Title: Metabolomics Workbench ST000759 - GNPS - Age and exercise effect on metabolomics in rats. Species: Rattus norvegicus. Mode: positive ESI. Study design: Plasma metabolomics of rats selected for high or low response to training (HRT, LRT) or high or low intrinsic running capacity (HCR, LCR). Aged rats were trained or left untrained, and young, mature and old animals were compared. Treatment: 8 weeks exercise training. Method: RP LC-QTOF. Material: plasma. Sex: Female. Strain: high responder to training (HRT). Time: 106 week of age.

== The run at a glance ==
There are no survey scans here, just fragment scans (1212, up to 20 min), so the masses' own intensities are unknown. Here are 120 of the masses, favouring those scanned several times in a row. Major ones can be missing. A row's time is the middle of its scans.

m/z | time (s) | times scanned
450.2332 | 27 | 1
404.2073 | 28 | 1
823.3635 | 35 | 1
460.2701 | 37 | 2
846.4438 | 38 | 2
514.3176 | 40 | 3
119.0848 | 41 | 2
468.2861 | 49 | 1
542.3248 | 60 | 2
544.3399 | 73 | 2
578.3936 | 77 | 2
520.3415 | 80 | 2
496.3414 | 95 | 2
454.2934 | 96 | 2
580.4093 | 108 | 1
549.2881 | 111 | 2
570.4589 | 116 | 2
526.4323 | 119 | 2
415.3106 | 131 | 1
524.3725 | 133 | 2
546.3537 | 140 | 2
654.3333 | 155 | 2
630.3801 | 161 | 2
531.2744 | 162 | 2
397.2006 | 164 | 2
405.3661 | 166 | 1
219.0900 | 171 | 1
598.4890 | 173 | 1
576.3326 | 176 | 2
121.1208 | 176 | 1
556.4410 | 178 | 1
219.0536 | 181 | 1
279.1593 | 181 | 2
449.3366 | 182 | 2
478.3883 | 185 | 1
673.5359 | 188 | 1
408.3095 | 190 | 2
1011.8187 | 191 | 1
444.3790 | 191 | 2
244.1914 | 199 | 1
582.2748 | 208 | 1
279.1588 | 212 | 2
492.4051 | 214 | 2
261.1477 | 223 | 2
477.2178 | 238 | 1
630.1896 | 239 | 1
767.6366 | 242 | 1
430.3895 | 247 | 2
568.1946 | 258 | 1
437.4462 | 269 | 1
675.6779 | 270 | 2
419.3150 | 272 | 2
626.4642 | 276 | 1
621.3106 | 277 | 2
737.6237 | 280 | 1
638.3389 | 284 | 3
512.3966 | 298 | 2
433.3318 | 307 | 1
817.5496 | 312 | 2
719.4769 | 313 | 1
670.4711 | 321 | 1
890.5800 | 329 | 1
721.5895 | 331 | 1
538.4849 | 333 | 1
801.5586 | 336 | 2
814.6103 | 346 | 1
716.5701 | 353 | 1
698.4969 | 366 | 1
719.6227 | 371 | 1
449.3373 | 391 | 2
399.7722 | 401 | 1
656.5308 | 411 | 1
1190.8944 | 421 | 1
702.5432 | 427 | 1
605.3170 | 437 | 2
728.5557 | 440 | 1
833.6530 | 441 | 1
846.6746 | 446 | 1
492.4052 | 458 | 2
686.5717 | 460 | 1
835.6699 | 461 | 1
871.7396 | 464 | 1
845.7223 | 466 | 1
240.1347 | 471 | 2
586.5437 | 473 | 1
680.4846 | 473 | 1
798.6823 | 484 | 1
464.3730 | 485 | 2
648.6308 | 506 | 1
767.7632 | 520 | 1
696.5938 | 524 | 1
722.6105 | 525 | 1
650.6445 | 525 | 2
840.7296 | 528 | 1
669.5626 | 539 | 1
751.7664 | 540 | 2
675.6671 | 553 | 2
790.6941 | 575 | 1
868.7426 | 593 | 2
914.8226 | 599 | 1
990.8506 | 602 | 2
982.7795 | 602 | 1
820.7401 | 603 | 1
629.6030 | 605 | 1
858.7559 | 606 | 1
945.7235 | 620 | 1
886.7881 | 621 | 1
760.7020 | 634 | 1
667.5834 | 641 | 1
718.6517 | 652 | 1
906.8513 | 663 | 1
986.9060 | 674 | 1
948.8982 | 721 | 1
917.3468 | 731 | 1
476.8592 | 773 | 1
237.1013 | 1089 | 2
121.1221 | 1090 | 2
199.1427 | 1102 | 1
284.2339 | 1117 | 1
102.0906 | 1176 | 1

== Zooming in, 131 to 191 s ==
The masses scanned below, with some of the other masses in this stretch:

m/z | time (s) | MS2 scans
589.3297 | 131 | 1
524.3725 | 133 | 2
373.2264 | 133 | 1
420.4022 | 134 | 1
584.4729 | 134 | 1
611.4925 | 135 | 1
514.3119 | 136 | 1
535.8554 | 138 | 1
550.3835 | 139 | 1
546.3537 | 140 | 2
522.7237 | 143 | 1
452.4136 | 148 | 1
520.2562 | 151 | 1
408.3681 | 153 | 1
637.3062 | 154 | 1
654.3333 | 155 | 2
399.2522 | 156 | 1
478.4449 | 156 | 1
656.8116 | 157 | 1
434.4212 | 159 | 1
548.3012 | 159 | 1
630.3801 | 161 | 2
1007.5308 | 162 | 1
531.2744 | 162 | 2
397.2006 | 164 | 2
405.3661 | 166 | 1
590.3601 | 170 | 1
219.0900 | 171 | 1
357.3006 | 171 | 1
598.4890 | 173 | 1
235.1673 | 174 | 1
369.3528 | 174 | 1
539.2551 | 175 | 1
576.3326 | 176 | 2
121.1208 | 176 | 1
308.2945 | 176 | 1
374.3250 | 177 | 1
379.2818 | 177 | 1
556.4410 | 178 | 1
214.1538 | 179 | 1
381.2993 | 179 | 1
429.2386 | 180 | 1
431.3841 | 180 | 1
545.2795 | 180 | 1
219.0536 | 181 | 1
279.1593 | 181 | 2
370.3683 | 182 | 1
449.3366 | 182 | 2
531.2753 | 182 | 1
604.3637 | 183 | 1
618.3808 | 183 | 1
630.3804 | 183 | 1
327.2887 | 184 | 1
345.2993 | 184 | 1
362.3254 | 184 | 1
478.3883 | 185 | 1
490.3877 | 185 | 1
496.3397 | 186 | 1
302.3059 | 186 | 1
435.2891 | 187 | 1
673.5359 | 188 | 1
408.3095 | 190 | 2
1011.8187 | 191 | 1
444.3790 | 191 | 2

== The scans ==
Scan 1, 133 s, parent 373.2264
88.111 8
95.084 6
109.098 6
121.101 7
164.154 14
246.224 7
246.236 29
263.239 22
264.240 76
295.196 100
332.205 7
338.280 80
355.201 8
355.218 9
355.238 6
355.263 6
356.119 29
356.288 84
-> By mass alone: 121.101 C9H13+, 88.111 C5H14N+.

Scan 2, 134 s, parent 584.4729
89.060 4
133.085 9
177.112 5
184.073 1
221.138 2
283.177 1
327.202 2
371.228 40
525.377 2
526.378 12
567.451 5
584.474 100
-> Tentatively CCCCCCCCCCCCCCOCCOCCOCCOCCOCCOCCOCCOCCO or a related isomer (C30H62O9, [M+NH4]+). Confidence 0.51. Likely class: Organooxygen compounds.
Annotated peaks: 584.474 = C30H66NO9+ precursor; 371.228 = C16H35O9+; 327.202 = C14H31O8+; 177.112 = C8H17O4+; 133.085 = C6H13O3+; 89.060 = C4H9O2+
Ranked candidates for C30H62O9 [M+NH4]+: CCCCCCCCCCCCCCOCCOCCOCCOCCOCCOCCOCCOCCO 39%; CCCCCCCCCCCCC(C)OCCOCCOCCOCCOCCOCCOCCOCCO (in silico) 5%; none of these 56%

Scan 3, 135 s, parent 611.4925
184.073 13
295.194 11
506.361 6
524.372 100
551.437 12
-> Ranked ion formulas (unconfirmed): C35H68N2O4P+ 0.09.

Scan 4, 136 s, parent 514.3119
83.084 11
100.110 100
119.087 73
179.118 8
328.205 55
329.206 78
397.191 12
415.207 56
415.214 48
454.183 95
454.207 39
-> By mass alone: 119.087 C9H11+, 83.084 C6H11+.

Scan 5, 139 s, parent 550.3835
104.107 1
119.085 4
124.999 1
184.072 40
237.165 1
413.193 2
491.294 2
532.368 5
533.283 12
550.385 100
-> Likely the lipid LPC 20:1 (C28H56NO7P, [M+H]+). Confidence 0.77.
Annotated peaks: 550.385 = C28H57NO7P+ precursor; 184.072 = C5H15NO4P+; 119.085 = C9H11+

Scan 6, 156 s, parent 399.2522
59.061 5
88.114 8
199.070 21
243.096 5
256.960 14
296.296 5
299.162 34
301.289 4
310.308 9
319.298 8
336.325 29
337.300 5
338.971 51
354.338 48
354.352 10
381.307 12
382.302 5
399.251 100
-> Ion formula probably C18H40O7P+.

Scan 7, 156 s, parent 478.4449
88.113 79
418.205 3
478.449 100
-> Ranked ion formulas (unconfirmed): C34H56N+ 0.24. By mass alone: 88.113 C5H14N+.

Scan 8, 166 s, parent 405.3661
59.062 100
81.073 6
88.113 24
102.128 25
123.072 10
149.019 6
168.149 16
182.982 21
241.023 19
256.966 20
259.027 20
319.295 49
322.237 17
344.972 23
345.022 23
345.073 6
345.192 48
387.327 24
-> By mass alone: 102.128 C6H16N+, 88.113 C5H14N+.

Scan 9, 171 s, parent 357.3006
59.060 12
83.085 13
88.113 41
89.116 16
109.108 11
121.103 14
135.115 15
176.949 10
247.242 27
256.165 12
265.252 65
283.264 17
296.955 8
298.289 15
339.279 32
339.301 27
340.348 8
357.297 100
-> Likely formula C21H40O4 ([M+H]+, ion C21H41O4+).

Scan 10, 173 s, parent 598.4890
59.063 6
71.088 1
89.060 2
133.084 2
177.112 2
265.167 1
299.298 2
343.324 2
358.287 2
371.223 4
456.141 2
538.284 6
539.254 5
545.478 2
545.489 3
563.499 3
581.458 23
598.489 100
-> Losses from the precursor: NH3 to 581.458. By mass alone: 89.060 C4H9O2+.

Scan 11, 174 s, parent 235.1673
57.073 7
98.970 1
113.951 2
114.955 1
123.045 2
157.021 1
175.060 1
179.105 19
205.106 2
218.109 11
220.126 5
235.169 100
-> Losses from the precursor: C4H8 to 179.105.

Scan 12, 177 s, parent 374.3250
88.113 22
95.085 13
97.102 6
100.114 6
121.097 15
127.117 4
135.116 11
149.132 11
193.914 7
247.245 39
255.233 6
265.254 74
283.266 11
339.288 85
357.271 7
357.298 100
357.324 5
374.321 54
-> Ranked ion formulas (unconfirmed): C21H44NO4+ 0.70. Under C21H44NO4+: peaks explained: 357.298 C21H41O4+, 339.288 C21H39O3+, 265.254 C18H33O+, 255.233 C16H31O2+, 149.132 C11H17+, 135.116 C10H15+, 97.102 C7H13+, 95.085 C7H11+. Losses from the precursor: NH3 to 357.298, H2O + NH3 to 339.288.

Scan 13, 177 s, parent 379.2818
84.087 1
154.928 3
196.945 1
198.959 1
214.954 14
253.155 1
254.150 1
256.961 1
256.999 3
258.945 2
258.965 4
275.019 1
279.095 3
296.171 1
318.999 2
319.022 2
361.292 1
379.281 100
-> Ion formula probably C21H40NaO4+. Another ion of the same compound would help confirm this.

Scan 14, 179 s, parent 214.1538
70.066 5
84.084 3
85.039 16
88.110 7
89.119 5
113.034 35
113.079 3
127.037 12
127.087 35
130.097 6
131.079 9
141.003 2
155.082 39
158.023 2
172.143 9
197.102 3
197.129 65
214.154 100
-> Ion formula probably C10H20N3O2+. Confidence 0.74.
Annotated peaks: 214.154 = C10H20N3O2+ precursor; 197.129 = C10H17N2O2+ (NH3 lost); 155.082 = C7H11N2O2+ (C3H9N lost); 130.097 = C5H12N3O+ (C5H8O lost); 127.087 = C6H11N2O+ (C4H9NO lost); 113.034 = C4H5N2O2+; 85.039 = C3H5N2O+; 70.066 = C4H8N+

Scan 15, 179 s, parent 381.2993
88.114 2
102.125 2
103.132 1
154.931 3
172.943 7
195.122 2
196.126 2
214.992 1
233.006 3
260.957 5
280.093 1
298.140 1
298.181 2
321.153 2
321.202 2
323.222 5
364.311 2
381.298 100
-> Ion formula probably C21H42NaO4+. Another ion of the same compound would help confirm this.

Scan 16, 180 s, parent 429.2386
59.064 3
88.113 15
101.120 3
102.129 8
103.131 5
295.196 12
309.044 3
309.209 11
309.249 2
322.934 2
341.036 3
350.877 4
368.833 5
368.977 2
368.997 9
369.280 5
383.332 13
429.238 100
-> By mass alone: 102.129 C6H16N+, 88.113 C5H14N+.

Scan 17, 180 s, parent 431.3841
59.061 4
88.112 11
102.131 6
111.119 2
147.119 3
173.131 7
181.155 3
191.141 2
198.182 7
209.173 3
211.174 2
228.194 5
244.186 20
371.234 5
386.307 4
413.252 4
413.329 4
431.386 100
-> By mass alone: 88.112 C5H14N+, 59.061 C2H7N2+.

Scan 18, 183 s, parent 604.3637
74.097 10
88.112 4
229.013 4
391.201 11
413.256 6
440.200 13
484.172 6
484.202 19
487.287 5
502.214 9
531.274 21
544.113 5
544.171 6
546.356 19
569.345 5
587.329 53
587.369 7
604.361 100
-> By mass alone: 88.112 C5H14N+, 74.097 C4H12N+.

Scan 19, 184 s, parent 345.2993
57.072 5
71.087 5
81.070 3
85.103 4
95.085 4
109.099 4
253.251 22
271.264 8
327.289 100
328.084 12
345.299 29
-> Tentatively the lipid MG 17:0 (C20H40O4, [M+H]+). Confidence 0.62.
Annotated peaks: 345.299 = C20H41O4+ precursor; 327.289 = C20H39O3+ (H2O lost); 271.264 = C17H35O2+ (C3H6O2 lost); 253.251 = C17H33O+ (C3H8O3 lost); 71.087 = C5H11+

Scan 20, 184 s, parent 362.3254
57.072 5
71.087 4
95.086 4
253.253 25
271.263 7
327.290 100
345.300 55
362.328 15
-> Appears at about the same time as scan 19, and the two masses fit one molecule, C20H40O4, as [M+H]+ there and [M+NH4]+ here. Likely the lipid MG 17:0 (C20H40O4, [M+NH4]+). Confidence 0.83.
Annotated peaks: 362.328 = C20H44NO4+ precursor; 345.300 = C20H41O4+ (NH3 lost); 327.290 = C20H39O3+ (H2O + NH3 lost); 271.263 = C17H35O2+ (C3H9NO2 lost); 253.253 = C17H33O+; 95.086 = C7H11+; 71.087 = C5H11+

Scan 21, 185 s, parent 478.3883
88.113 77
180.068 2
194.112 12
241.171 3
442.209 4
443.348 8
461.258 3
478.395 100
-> Losses from the precursor: H2O + NH3 to 443.348. By mass alone: 88.113 C5H14N+.

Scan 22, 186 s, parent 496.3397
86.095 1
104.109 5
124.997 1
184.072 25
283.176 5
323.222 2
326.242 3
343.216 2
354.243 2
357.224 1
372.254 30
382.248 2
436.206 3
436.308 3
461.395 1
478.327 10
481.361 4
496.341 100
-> Ion formula C24H51NO7P+; adduct and structure open. This scan alone may not settle the call.

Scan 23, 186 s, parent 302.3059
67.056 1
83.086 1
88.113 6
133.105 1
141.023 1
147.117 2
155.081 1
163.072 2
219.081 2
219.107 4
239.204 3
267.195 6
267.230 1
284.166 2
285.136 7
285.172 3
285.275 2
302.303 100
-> Ion formula probably C18H40NO2+.

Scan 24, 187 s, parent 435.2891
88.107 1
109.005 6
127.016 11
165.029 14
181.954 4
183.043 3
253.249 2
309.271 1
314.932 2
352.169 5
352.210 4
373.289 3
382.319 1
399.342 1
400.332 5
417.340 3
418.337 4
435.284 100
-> Ion formula probably C22H44O6P+. Another ion of the same compound would help confirm this.

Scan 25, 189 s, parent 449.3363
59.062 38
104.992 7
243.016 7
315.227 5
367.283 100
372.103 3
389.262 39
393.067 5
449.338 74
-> Ion formula probably C26H45N2O4+. Another ion of the same compound would help confirm this. Confidence 0.67.
Annotated peaks: 449.338 = C26H45N2O4+ precursor; 367.283 = C22H39O4+ (C4H6N2 lost); 315.227 = C16H31N2O4+

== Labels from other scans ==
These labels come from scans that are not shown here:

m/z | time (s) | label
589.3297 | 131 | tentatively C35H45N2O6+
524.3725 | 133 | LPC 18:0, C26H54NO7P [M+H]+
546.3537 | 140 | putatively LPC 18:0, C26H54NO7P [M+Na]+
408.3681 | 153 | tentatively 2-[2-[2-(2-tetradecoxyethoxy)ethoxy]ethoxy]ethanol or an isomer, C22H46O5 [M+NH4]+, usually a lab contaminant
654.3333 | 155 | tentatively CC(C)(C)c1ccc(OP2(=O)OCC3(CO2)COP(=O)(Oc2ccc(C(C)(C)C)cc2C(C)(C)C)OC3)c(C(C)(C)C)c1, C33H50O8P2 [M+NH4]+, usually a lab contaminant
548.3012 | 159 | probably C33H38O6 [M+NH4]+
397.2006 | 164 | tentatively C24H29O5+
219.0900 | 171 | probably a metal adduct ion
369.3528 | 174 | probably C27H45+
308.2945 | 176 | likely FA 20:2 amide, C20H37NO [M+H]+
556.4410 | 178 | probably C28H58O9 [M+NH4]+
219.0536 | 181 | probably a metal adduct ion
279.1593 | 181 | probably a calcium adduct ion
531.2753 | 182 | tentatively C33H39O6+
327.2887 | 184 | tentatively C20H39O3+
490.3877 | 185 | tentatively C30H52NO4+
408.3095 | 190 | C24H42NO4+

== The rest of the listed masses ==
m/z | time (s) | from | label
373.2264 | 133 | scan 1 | unassigned
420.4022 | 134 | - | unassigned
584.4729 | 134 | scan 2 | tentatively CCCCCCCCCCCCCCOCCOCCOCCOCCOCCOCCOCCOCCO or an isomer, C30H62O9 [M+NH4]+, usually a lab contaminant
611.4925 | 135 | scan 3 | unassigned
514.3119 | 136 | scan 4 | unassigned
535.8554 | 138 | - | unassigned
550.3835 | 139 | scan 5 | likely LPC 20:1, C28H56NO7P [M+H]+
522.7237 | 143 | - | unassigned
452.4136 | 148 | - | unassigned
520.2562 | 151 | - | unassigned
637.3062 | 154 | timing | probably [M+H]+ of the molecule that gives 654.3333 (C33H50O8P2), usually a lab contaminant
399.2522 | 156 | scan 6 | tentatively C18H40O7P+
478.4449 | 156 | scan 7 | unassigned
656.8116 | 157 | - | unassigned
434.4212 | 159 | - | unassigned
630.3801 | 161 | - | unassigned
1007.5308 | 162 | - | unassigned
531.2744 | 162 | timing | probably [M+H]+ of the molecule that gives 548.3012 (C33H38O6)
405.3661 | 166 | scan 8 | unassigned
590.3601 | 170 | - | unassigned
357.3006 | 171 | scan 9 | probably C21H40O4 [M+H]+
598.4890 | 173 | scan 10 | unassigned
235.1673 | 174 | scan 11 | unassigned
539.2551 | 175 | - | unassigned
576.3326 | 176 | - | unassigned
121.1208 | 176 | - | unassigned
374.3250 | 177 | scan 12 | unassigned
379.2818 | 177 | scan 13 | tentatively C21H40NaO4+
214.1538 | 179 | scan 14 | tentatively C10H20N3O2+
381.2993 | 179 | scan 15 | tentatively C21H42NaO4+
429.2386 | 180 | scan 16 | unassigned
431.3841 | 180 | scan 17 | unassigned
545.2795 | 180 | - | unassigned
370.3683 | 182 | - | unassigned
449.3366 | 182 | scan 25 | tentatively C26H45N2O4+
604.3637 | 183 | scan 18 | unassigned
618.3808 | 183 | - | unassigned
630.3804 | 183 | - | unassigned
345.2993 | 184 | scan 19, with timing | probably [M+H]+ of the molecule that gives 362.3254 (likely MG 17:0)
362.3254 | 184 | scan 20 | likely MG 17:0, C20H40O4 [M+NH4]+
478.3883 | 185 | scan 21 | unassigned
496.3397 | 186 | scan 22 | probably C24H51NO7P+
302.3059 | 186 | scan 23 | tentatively C18H40NO2+
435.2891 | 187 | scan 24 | tentatively C22H44O6P+
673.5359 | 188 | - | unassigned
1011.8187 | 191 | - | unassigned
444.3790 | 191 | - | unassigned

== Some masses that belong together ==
- At 155 s, 2 masses probably come from one molecule, tentatively CC(C)(C)c1ccc(OP2(=O)OCC3(CO2)COP(=O)(Oc2ccc(C(C)(C)C)cc2C(C)(C)C)OC3)c(C(C)(C)C)c1 (C33H50O8P2), usually a lab contaminant: 654.3333 [M+NH4]+ and 637.3062 [M+H]+.
- At 159 s, 2 masses probably come from one molecule, C33H38O6: 548.3012 [M+NH4]+ and 531.2744 [M+H]+.
- At 184 s, 2 masses probably come from one molecule, likely MG 17:0 (C20H40O4): 362.3254 [M+NH4]+ and 345.2993 [M+H]+.